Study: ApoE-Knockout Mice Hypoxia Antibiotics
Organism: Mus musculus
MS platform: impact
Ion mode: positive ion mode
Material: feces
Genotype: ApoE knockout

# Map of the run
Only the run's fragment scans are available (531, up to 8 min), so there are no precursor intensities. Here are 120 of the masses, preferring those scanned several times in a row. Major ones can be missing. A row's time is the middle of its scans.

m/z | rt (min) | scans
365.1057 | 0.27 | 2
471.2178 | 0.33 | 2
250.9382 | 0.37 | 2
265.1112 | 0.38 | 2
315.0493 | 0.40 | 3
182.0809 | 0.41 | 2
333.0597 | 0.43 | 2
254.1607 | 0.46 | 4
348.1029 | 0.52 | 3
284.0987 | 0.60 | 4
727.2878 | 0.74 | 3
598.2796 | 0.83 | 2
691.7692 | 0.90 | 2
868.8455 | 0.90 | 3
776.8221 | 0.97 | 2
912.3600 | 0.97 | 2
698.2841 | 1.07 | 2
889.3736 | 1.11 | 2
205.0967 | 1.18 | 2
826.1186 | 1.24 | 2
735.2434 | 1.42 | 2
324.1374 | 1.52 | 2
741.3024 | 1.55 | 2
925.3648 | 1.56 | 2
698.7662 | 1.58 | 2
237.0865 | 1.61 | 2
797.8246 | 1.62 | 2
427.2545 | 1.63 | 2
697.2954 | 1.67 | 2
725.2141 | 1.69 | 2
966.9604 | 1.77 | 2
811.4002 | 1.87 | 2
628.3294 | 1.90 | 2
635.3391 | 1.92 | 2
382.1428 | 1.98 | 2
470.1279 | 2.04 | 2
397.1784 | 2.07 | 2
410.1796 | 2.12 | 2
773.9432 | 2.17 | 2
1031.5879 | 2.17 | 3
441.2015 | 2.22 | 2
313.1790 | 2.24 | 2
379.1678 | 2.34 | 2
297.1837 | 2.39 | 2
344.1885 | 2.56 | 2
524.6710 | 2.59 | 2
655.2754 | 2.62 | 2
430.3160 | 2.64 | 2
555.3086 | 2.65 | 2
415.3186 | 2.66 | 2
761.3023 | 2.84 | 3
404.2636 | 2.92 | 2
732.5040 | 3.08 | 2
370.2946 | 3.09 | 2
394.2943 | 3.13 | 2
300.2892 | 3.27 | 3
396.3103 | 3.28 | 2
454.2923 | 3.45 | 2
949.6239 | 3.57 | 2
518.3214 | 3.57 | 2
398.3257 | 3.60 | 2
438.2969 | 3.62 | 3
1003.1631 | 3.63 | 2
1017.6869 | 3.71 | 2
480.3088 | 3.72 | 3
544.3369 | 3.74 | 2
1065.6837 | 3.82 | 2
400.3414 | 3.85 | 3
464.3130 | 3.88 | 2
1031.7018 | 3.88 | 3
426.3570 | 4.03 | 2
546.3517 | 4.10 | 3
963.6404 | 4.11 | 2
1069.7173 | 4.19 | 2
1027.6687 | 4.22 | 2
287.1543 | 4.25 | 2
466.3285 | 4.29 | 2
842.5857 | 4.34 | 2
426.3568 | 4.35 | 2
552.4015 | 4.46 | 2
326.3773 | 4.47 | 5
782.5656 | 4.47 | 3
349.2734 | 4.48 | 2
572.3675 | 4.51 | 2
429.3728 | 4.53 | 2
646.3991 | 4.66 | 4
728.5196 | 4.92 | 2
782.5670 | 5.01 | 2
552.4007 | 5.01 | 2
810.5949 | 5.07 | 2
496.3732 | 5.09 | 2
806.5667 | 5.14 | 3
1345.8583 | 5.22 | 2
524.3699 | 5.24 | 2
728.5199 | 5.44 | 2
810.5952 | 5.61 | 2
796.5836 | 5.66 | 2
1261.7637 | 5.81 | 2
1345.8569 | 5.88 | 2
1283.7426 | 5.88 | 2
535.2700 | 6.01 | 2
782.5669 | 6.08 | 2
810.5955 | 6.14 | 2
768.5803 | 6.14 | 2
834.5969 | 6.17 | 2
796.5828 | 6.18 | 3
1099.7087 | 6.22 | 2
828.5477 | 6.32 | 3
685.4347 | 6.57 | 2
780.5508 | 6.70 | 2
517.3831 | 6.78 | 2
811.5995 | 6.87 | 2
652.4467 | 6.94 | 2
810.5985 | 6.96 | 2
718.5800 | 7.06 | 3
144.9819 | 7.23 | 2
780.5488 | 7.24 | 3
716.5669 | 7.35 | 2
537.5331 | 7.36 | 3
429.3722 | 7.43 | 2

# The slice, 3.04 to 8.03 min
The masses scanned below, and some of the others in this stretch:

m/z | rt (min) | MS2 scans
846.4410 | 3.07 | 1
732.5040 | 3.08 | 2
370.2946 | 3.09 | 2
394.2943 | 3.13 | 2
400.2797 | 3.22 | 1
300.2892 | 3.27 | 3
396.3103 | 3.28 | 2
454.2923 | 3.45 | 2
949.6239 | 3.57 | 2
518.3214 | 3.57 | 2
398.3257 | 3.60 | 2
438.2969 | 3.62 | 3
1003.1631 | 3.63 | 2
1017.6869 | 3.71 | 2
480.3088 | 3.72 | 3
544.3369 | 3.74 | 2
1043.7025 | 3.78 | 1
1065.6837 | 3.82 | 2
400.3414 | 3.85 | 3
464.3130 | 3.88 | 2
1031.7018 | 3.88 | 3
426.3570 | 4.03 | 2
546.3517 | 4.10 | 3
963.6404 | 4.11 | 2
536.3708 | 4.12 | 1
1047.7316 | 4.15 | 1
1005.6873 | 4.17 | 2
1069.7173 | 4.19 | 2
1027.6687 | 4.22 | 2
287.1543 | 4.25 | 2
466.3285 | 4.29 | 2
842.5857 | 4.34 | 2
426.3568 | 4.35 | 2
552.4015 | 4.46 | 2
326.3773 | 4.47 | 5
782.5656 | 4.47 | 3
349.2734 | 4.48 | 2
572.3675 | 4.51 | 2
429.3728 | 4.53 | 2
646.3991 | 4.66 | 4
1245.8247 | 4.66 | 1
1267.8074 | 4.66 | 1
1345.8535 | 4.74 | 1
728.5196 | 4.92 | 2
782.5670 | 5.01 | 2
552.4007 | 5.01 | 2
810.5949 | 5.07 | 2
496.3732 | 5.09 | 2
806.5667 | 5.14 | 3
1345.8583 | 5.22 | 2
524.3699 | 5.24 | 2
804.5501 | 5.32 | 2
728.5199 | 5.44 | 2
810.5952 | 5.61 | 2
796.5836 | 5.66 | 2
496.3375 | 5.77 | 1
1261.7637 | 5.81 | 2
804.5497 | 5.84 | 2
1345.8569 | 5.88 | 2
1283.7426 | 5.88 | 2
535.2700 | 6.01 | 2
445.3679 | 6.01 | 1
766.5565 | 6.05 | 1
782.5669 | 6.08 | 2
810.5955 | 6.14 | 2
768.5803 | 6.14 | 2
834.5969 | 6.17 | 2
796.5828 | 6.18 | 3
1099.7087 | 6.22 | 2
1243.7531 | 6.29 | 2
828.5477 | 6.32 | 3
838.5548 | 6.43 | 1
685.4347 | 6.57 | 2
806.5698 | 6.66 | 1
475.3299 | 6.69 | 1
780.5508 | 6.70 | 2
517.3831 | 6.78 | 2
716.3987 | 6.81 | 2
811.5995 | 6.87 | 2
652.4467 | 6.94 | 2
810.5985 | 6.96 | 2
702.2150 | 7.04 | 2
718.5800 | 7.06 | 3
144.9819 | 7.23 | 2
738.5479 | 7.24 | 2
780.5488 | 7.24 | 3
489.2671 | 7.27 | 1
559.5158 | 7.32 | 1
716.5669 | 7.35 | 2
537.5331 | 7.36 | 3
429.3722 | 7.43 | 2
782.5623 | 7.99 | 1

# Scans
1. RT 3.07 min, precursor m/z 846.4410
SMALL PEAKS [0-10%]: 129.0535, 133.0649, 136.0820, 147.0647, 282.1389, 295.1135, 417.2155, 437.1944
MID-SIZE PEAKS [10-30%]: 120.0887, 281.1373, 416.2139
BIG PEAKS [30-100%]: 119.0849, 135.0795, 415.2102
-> Best ion formula, uncertain: C48H64NO12+. This ion alone may not settle the call. Confidence 0.72.
Fragment ions:
437.1944 C26H29O6+
415.2102 C24H31O6+
281.1373 C15H21O5+
147.0647 C6H11O4+
135.0795 C9H11O+
129.0535 C6H9O3+
119.0849 C9H11+

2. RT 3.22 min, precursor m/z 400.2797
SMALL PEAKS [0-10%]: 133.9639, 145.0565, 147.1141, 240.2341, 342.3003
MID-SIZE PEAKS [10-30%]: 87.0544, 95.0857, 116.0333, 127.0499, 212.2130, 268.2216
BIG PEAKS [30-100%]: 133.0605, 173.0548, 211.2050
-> [M+H]+ of C20H37N3O5; a weak lead is CCCCCCCCCCCCCC(=O)NCC(=O)NC(CC(N)=O)C(=O)O or something close to it. Confidence 0.64. Class: Carboxylic acids and derivatives.
Fragment ions:
211.2050 C14H27O+ (loss of C6H11N3O4)
173.0548 C6H9N2O4+
133.0605 C4H9N2O3+
127.0499 C5H7N2O2+
116.0333 C4H6NO3+
95.0857 C7H11+
87.0544 C3H7N2O+

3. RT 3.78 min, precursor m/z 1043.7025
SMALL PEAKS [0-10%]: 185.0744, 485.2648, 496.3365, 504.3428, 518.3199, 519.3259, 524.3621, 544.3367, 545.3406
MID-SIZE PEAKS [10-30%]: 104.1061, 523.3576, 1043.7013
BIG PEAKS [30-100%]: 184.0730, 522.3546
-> Composition C52H105N2O14P2+; not identified further. Some main peaks are unassigned, so the spectrum may be mixed.

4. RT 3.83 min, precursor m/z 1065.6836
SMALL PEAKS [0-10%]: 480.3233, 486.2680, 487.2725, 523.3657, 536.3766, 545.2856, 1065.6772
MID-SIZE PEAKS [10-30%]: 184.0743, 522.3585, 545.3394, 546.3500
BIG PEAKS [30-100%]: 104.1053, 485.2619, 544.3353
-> Composition C52H104N2NaO14P2+; not identified further. Some main peaks are unassigned, so the spectrum may be mixed.

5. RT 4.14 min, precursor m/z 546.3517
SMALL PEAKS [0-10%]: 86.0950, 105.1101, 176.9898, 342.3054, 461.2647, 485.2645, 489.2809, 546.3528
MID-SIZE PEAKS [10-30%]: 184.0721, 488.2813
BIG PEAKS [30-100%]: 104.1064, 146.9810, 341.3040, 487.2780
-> C26H54NO7P, [M+Na]+: LPC 18:0 or an isomer (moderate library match).
Fragment ions:
546.3528 precursor
487.2780 C23H45NaO7P+ (loss of C3H9N)
341.3040 C21H41O3+
146.9810 C2H5NaO4P+
104.1064 C5H14NO+

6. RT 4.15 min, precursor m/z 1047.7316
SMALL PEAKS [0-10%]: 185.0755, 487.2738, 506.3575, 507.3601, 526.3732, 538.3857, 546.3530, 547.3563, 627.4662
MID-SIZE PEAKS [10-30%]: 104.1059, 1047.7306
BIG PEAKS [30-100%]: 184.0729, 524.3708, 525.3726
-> Appears at about the same time as scan 5, and the two masses fit one molecule, C26H54NO7P, as [M+Na]+ there and [2M+H]+ here. That would make the ion C52H109N2O14P2+.

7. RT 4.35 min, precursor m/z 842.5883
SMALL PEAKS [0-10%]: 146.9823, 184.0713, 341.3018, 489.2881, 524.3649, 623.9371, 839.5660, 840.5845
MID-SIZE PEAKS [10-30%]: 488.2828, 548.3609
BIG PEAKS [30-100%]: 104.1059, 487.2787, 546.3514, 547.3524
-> Best ion formula, uncertain: C46H85NO10P+. A better scan would help confirm this. Confidence 0.78.
Fragment ions:
548.3609 C32H53O5P+•
546.3514 C28H53NO7P+
487.2787 C25H44O7P+
341.3018 C21H41O3+
104.1059 C5H14NO+

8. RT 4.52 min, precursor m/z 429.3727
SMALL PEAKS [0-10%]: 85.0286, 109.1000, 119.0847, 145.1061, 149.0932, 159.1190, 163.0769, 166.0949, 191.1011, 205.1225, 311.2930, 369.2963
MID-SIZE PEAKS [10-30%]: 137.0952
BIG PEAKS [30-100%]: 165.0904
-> Ion C29H49O2+, likely [M+H]+ of C29H48O2; structure open. Confidence 0.78. Class: Prenol lipids.
Possible structures for C29H48O2 [M+H]+ (probability):
Cc1c(C)c2c(c(C)c1O)CCC(C)(C=CCC(C)CCCC(C)CCCC(C)C)O2 (0.19)
Cc1c(C)c2c(c(C)c1O)CCC(C)(CCCC(C)CCCC(C)CCC1CC1C)O2 (0.05)
C=C(C)C(CCC(C)CCCC(C)C)CCC1(C)CCc2c(C)c(O)c(C)c(C)c2O1 (0.04)
CCCCCCCCCCCCCC=CCC1(C)CCc2c(C)c(O)c(C)c(C)c2O1 (0.03)
not listed (0.69)
Fragment ions:
311.2930 C20H39O2+ (loss of C9H10)
205.1225 C13H17O2+
165.0904 C10H13O2+
137.0952 C9H13O+
119.0847 C9H11+
109.1000 C8H13+
85.0286 C4H5O2+

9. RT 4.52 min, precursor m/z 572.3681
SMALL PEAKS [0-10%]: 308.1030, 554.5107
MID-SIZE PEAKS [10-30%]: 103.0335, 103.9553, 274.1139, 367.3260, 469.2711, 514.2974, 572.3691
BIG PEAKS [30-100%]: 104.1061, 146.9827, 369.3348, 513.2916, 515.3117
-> Tentatively the lipid LPC 20:1 (C28H56NO7P, [M+Na]+). Confidence 0.59.
Fragment ions:
572.3691 precursor
513.2916 C25H47NaO7P+ (loss of C3H9N)
369.3348 C23H45O3+
146.9827 C4H4O4P+
104.1061 C5H14NO+

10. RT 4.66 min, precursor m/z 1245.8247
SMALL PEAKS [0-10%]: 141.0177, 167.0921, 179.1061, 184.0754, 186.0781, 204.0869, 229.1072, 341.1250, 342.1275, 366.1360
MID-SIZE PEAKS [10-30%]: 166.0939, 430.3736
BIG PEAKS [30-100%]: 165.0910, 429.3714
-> Best ion formula, uncertain: C70H117O18+. Confidence 0.77.
Fragment ions:
429.3714 C29H49O2+
165.0910 C10H13O2+

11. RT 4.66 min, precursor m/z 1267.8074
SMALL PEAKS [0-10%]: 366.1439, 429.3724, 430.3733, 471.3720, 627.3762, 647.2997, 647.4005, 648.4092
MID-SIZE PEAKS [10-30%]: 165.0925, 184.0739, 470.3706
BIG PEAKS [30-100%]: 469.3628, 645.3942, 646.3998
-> Composition C70H116NaO18+; not identified further. Some main peaks are unassigned, so the spectrum may be mixed.

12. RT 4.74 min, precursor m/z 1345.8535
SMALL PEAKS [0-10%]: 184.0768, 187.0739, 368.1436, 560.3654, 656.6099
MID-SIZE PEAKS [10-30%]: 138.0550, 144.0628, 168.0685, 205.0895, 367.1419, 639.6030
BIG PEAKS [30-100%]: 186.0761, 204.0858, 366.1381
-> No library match. Formula: undetermined. Small ions: 138.0550 C7H8NO2+.

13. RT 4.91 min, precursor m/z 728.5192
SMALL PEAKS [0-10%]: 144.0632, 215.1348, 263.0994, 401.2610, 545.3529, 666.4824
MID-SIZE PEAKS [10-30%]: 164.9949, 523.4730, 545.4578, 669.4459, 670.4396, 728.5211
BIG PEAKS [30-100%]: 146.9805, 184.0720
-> Ion C40H75NO8P+, likely [M+H]+ of C40H74NO8P; structure open. Confidence 0.76.
Fragment ions:
728.5211 precursor
670.4396 C36H65NO8P+ (loss of C4H10)
669.4459 C37H66O8P+ (loss of C3H9N)
666.4824 C38H69NO6P+ (loss of C2H6O2)
184.0720 C5H15NO4P+
164.9949 C4H6O5P+

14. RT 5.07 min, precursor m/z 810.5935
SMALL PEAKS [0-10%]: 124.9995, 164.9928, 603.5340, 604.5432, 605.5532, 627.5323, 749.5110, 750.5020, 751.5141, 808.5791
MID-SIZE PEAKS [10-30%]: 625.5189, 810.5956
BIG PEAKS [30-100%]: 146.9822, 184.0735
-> Likely the lipid PC 38:4 (C46H84NO8P, [M+H]+). A better scan would help confirm this. Confidence 0.76.
Fragment ions:
810.5956 precursor
627.5323 C41H71O4+ (loss of C5H14NO4P)
625.5189 C41H69O4+
604.5432 C35H75NO4P+
603.5340 C39H71O4+
184.0735 C5H15NO4P+
124.9995 C2H6O4P+

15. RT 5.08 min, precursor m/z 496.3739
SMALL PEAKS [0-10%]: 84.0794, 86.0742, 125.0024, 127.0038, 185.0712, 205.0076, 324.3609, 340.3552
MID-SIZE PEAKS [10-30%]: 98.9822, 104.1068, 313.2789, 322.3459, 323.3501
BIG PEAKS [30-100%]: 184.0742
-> Best ion formula, uncertain: C25H55NO6P+.

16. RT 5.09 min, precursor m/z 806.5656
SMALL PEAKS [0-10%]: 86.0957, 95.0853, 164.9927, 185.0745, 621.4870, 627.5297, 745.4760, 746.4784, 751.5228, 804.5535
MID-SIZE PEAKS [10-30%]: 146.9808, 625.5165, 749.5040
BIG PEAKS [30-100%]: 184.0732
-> Tentatively the lipid PC 38:6 (C46H80NO8P, [M+H]+). Confidence 0.59.
Fragment ions:
751.5228 C43H76O8P+ (loss of C3H5N)
749.5040 C43H74O8P+ (loss of C3H7N)
627.5297 C41H71O4+ (loss of C5H10NO4P)
621.4870 C41H65O4+
184.0732 C5H15NO4P+
95.0853 C7H11+
86.0957 C5H12N+

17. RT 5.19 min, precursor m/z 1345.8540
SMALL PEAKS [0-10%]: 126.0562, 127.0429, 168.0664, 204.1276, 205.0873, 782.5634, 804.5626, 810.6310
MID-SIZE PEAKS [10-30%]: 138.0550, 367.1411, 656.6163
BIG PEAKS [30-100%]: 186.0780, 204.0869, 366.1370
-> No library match. Formula: undetermined. Small ions: 138.0550 C7H8NO2+.

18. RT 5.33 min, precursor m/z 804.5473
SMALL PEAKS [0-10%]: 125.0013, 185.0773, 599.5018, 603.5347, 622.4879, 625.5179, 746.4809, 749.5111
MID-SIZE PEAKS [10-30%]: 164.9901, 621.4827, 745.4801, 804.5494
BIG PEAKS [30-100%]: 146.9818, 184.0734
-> Likely the lipid PC 38:7 (C46H78NO8P, [M+H]+). Confidence 0.90.
Fragment ions:
804.5494 precursor
749.5111 C43H74O8P+ (loss of C3H5N)
745.4801 C43H70O8P+ (loss of C3H9N)
599.5018 C39H67O4+
184.0734 C5H15NO4P+

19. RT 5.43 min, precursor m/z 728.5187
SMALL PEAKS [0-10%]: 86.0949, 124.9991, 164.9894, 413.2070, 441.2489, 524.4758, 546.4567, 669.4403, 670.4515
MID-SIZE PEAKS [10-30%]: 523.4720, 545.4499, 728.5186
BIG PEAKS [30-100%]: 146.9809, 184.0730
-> Best ion formula, uncertain: C38H76NNaO8P+. Confidence 0.87.
Fragment ions:
728.5186 precursor
669.4403 C35H67NaO8P+ (loss of C3H9N)
545.4499 C33H62NaO4+ (loss of C5H14NO4P)
523.4720 C33H63O4+
146.9809 C2H5NaO4P+

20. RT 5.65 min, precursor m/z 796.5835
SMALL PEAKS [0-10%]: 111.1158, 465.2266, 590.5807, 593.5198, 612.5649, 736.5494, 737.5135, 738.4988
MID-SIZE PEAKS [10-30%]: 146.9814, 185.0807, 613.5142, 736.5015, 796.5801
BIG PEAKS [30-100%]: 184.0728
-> Best ion formula, uncertain: C45H83NO8P+.
Fragment ions:
796.5801 precursor
736.5015 C42H73O8P+•
613.5142 C40H69O4+ (loss of C5H14NO4P)
185.0807 C9H13O4+
184.0728 C5H15NO4P+
111.1158 C8H15+

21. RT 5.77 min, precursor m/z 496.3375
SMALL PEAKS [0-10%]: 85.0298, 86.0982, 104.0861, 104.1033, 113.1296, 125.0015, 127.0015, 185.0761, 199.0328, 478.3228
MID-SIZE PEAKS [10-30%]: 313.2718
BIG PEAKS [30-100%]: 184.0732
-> Composition C24H51NO7P+; not identified further. A better scan would help confirm this. Confidence 0.98.
Fragment ions:
313.2718 C19H37O3+ (loss of C5H14NO4P)
184.0732 C5H15NO4P+
127.0015 C5H3O4+

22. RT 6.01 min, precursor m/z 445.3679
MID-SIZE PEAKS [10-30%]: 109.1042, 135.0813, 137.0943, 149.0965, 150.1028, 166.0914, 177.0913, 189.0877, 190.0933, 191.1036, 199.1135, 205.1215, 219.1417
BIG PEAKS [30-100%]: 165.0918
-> Best ion formula, uncertain: C29H49O3+.

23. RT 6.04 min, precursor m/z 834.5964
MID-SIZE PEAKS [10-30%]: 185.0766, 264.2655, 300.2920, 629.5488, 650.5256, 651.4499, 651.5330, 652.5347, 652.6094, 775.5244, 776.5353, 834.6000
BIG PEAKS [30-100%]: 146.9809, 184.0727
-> Tentatively the lipid PC 40:6 (C48H84NO8P, [M+H]+). Confidence 0.61.
Fragment ions:
834.6000 precursor
776.5353 C45H77O8P+•
775.5244 C45H76O8P+ (loss of C3H9N)
629.5488 C41H73O4+
184.0727 C5H15NO4P+

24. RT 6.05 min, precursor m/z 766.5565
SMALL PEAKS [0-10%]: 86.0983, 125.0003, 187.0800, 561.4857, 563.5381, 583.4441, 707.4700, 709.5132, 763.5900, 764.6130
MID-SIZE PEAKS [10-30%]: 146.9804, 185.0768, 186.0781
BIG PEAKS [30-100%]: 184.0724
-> Tentatively the lipid PC 32:0;O2 (C40H80NO10P, [M+H]+). Confidence 0.61.
Fragment ions:
563.5381 C37H71O3+
184.0724 C5H15NO4P+
125.0003 C2H6O4P+

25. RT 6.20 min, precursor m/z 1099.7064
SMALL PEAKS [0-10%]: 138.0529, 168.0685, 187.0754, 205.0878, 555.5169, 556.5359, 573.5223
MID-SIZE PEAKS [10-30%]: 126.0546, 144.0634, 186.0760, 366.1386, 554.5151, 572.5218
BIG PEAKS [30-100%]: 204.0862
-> Best ion formula, uncertain: C54H103N2O20+. Confidence 0.75.
Fragment ions:
366.1386 C14H24NO10+
204.0862 C8H14NO5+
187.0754 C12H11O2+
186.0760 C8H12NO4+
126.0546 C6H8NO2+

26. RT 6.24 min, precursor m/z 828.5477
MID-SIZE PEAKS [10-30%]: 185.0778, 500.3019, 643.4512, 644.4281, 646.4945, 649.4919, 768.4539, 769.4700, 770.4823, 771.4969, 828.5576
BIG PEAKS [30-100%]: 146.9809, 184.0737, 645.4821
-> Ion C48H79NO8P+, likely [M+H]+ of C48H78NO8P; structure open. Confidence 0.81. Class: Glycerophospholipids. A better scan would help confirm this.
Fragment ions:
828.5576 precursor
770.4823 C45H71O8P+•
644.4281 C34H63NO8P+ (loss of C14H16)
184.0737 C5H15NO4P+

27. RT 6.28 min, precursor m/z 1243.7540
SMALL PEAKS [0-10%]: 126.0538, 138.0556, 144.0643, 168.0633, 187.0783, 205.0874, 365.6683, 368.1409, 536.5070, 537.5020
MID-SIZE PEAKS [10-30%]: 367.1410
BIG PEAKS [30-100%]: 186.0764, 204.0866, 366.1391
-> [M+H]+ of C60H110N2O24; a weak lead is iGb4Cer t18:0/16:1, CCCCCCC=CCCCCCCCC(=O)NC(COC1OC(CO)C(OC2OC(CO)C(O)C(OC3OC(CO)C(O)C(OC4OC(CO)C(O)C(O)C4NC(C)=O)C3O)C2O)C(O)C1O)C(O)C(O)CCCCCCCCCCCCCC or something close to it. A better scan would help confirm this. Confidence 0.51.
Fragment ions:
366.1391 C14H24NO10+
204.0866 C8H14NO5+
186.0764 C8H12NO4+
144.0643 C6H10NO3+
126.0538 C6H8NO2+

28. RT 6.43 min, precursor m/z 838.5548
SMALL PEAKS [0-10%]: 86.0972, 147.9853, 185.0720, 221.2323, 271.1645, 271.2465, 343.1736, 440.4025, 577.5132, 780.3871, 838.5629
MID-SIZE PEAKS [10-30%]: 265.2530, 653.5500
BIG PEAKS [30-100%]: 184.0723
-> Best ion formula, uncertain: C46H81NO10P+. Confidence 0.56.
Fragment ions:
838.5629 precursor
653.5500 C43H73O4+ (loss of C3H8NO6P)
577.5132 C37H69O4+
343.1736 C17H27O7+
271.1645 C11H28O5P+
265.2530 C18H33O+
184.0723 C5H15NO4P+

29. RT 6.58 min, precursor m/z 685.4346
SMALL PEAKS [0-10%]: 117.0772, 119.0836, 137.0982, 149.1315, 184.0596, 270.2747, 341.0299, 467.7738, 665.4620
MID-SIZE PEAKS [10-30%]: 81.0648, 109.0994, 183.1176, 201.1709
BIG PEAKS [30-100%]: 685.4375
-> Best ion formula, uncertain: C42H63NaO4P+. This ion alone may not settle the call.

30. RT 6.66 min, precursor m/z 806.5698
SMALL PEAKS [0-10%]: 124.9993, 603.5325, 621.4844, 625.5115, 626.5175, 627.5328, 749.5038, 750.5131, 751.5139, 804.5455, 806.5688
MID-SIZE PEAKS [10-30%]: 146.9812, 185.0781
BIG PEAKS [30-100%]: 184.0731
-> Ion C46H81NO8P+, likely [M+H]+ of C46H80NO8P; structure open. Confidence 0.90.
Fragment ions:
806.5688 precursor
184.0731 C5H15NO4P+

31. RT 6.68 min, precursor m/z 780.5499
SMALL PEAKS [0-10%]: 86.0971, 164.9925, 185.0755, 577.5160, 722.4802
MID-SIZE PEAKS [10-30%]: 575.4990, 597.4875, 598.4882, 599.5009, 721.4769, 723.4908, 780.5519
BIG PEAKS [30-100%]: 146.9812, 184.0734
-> Best ion formula, uncertain: C42H80NNaO8P+. Confidence 0.62.
Fragment ions:
780.5519 precursor
723.4908 C39H73NaO8P+ (loss of C3H7N)
721.4769 C39H71NaO8P+ (loss of C3H9N)
597.4875 C39H65O4+
164.9925 C2H7NaO5P+
146.9812 C2H5NaO4P+
86.0971 C5H12N+

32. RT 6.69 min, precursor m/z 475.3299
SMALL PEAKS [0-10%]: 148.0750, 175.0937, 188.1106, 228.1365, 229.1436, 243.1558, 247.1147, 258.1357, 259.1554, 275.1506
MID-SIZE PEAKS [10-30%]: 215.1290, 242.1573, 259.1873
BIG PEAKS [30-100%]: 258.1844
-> Best ion formula, uncertain: C31H43N2O2+. A better scan would help confirm this. Confidence 0.74.
Fragment ions:
258.1844 C17H24NO+
228.1365 C15H18NO+
215.1290 C14H17NO+•
148.0750 C9H10NO+

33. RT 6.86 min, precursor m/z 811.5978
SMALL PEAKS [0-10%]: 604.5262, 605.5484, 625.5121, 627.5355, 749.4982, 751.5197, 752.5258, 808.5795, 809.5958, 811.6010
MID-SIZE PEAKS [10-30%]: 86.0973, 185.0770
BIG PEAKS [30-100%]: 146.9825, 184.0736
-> Tentatively the lipid PC 38:4 (C46H84NO8P, [M+H]+). What was isolated is the M+1 isotope of that ion. Confidence 0.66.

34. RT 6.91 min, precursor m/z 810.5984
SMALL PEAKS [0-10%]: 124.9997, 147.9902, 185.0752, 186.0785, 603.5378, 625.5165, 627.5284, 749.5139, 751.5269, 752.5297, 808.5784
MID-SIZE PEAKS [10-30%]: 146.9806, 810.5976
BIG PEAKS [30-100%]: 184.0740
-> Likely the lipid PC 38:4 (C46H84NO8P, [M+H]+). Confidence 0.81.
Fragment ions:
810.5976 precursor
751.5269 C43H76O8P+ (loss of C3H9N)
627.5284 C41H71O4+ (loss of C5H14NO4P)
124.9997 C2H6O4P+

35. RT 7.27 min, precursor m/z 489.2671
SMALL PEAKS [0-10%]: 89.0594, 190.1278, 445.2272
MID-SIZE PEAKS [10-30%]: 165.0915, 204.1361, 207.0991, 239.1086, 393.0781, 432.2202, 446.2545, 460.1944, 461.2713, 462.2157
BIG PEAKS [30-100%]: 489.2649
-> Best ion formula, uncertain: C32H33N4O+. A better scan would help confirm this.

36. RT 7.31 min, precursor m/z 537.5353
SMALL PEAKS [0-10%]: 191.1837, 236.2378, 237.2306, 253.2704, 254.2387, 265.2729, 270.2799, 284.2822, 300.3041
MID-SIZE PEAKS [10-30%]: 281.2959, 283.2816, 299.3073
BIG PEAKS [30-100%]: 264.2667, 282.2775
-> [M+H]+ of C34H68N2O2; a weak lead is N-[2-(hexadecanoylamino)ethyl]hexadecanamide, CCCCCCCCCCCCCCCC(=O)NCCNC(=O)CCCCCCCCCCCCCCC or something close to it. A better scan would help confirm this. Confidence 0.62.
Fragment ions:
282.2775 C18H36NO+
264.2667 C18H34N+
237.2306 C15H29N2+
236.2378 C16H30N+

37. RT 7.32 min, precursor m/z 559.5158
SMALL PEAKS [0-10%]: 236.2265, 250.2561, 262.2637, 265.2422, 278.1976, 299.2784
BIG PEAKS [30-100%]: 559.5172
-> Appears at about the same time as scan 36, and together they fit one molecule, C34H68N2O2, as [M+H]+ there and [M+Na]+ here. That would make the ion C34H68N2NaO2+.

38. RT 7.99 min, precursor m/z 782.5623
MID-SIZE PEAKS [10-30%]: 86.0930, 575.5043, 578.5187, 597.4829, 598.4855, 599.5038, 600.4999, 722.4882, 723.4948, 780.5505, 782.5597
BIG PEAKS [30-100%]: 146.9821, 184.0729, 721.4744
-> Best ion formula, uncertain: C42H82NNaO8P+. Confidence 0.86.
Fragment ions:
782.5597 precursor
723.4948 C39H73NaO8P+ (loss of C3H9N)
599.5038 C39H67O4+
146.9821 C2H5NaO4P+

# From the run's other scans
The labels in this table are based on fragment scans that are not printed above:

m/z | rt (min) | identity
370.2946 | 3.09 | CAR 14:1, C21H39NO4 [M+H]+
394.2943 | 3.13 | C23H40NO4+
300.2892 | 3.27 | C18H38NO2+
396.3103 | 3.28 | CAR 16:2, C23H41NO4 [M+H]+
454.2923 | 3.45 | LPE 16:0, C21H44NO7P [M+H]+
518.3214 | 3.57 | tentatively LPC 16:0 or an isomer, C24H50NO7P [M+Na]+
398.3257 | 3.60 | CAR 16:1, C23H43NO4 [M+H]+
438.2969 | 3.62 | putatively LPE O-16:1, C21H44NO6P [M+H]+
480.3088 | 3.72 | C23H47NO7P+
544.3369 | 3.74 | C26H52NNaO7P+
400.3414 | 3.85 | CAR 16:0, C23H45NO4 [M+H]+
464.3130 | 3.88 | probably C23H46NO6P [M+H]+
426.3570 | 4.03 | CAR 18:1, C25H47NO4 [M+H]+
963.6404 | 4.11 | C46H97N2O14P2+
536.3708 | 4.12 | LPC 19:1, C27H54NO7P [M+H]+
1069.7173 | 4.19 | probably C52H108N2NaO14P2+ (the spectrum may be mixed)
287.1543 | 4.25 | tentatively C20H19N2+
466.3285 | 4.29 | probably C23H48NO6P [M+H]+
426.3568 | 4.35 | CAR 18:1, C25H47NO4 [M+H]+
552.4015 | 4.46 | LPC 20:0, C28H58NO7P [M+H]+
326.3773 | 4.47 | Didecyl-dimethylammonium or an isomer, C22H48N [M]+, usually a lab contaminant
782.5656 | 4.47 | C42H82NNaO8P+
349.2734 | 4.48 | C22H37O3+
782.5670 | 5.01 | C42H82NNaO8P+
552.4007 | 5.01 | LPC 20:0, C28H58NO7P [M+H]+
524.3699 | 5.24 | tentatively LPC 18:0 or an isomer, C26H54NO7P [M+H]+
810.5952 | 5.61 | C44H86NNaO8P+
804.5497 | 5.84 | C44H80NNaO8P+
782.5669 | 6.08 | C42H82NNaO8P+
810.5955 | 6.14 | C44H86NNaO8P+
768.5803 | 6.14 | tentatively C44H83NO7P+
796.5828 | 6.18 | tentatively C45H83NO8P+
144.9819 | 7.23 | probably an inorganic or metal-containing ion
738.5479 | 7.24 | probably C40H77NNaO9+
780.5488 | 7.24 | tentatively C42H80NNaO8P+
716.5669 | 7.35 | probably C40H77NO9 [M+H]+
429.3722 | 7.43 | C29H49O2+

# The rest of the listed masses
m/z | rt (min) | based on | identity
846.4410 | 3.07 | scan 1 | tentatively C48H64NO12+
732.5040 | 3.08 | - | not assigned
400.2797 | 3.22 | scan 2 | tentatively CCCCCCCCCCCCCC(=O)NCC(=O)NC(CC(N)=O)C(=O)O or an isomer, C20H37N3O5 [M+H]+
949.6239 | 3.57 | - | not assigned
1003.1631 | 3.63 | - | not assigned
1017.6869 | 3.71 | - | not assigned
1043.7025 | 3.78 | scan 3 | probably C52H105N2O14P2+ (the spectrum may be mixed)
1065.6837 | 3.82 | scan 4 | probably C52H104N2NaO14P2+ (the spectrum may be mixed)
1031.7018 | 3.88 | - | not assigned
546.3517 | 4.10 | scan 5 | tentatively LPC 18:0 or an isomer, C26H54NO7P [M+Na]+
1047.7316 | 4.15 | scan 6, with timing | probably [2M+H]+ of the molecule that gives 546.3517 (tentatively LPC 18:0 or an isomer)
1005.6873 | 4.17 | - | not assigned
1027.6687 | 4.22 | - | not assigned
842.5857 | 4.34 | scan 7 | tentatively C46H85NO10P+
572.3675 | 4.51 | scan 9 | tentatively LPC 20:1, C28H56NO7P [M+Na]+
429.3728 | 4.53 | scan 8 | probably C29H48O2 [M+H]+
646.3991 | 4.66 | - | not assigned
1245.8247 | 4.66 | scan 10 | tentatively C70H117O18+
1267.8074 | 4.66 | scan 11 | probably C70H116NaO18+ (the spectrum may be mixed)
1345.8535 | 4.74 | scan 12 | not assigned
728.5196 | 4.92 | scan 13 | probably C40H74NO8P [M+H]+
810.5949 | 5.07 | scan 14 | likely PC 38:4, C46H84NO8P [M+H]+
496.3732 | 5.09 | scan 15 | tentatively C25H55NO6P+
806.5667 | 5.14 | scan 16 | tentatively PC 38:6, C46H80NO8P [M+H]+
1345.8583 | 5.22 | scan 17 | not assigned
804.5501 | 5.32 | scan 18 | likely PC 38:7, C46H78NO8P [M+H]+
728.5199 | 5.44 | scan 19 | tentatively C38H76NNaO8P+
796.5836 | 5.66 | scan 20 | tentatively C45H83NO8P+
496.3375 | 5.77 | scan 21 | probably C24H51NO7P+
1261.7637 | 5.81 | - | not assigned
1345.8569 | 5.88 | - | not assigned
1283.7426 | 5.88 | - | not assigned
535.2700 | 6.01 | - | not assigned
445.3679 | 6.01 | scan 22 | tentatively C29H49O3+
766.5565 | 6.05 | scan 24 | tentatively PC 32:0;O2, C40H80NO10P [M+H]+
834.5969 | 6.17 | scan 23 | tentatively PC 40:6, C48H84NO8P [M+H]+
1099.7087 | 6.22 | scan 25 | tentatively C54H103N2O20+
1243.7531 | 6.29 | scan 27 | tentatively iGb4Cer t18:0/16:1 or an isomer, C60H110N2O24 [M+H]+
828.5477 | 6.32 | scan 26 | probably C48H78NO8P [M+H]+
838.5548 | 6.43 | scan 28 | tentatively C46H81NO10P+
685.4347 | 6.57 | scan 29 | tentatively C42H63NaO4P+
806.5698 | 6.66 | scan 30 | probably C46H80NO8P [M+H]+
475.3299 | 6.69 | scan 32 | tentatively C31H43N2O2+
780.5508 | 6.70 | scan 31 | tentatively C42H80NNaO8P+
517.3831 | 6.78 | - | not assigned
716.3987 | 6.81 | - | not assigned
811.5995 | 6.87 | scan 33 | perhaps an isotope peak of C46H85NO8P+
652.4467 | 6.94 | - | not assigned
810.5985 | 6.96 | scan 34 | likely PC 38:4, C46H84NO8P [M+H]+
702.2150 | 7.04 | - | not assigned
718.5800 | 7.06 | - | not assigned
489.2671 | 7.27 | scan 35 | tentatively C32H33N4O+
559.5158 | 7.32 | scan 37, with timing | probably [M+Na]+ of the molecule that gives 537.5331 (tentatively N-[2-(hexadecanoylamino)ethyl]hexadecanamide or an isomer), usually a lab contaminant
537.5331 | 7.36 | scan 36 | tentatively N-[2-(hexadecanoylamino)ethyl]hexadecanamide or an isomer, C34H68N2O2 [M+H]+, usually a lab contaminant
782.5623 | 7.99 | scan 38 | tentatively C42H82NNaO8P+

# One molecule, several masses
- At 4.10 min, 2 masses probably come from one molecule, tentatively LPC 18:0 or an isomer (C26H54NO7P): 546.3517 [M+Na]+ and 1047.7316 [2M+H]+.
- At 7.36 min, 2 masses probably come from one molecule, tentatively N-[2-(hexadecanoylamino)ethyl]hexadecanamide or an isomer (C34H68N2O2), usually a lab contaminant: 537.5331 [M+H]+ and 559.5158 [M+Na]+.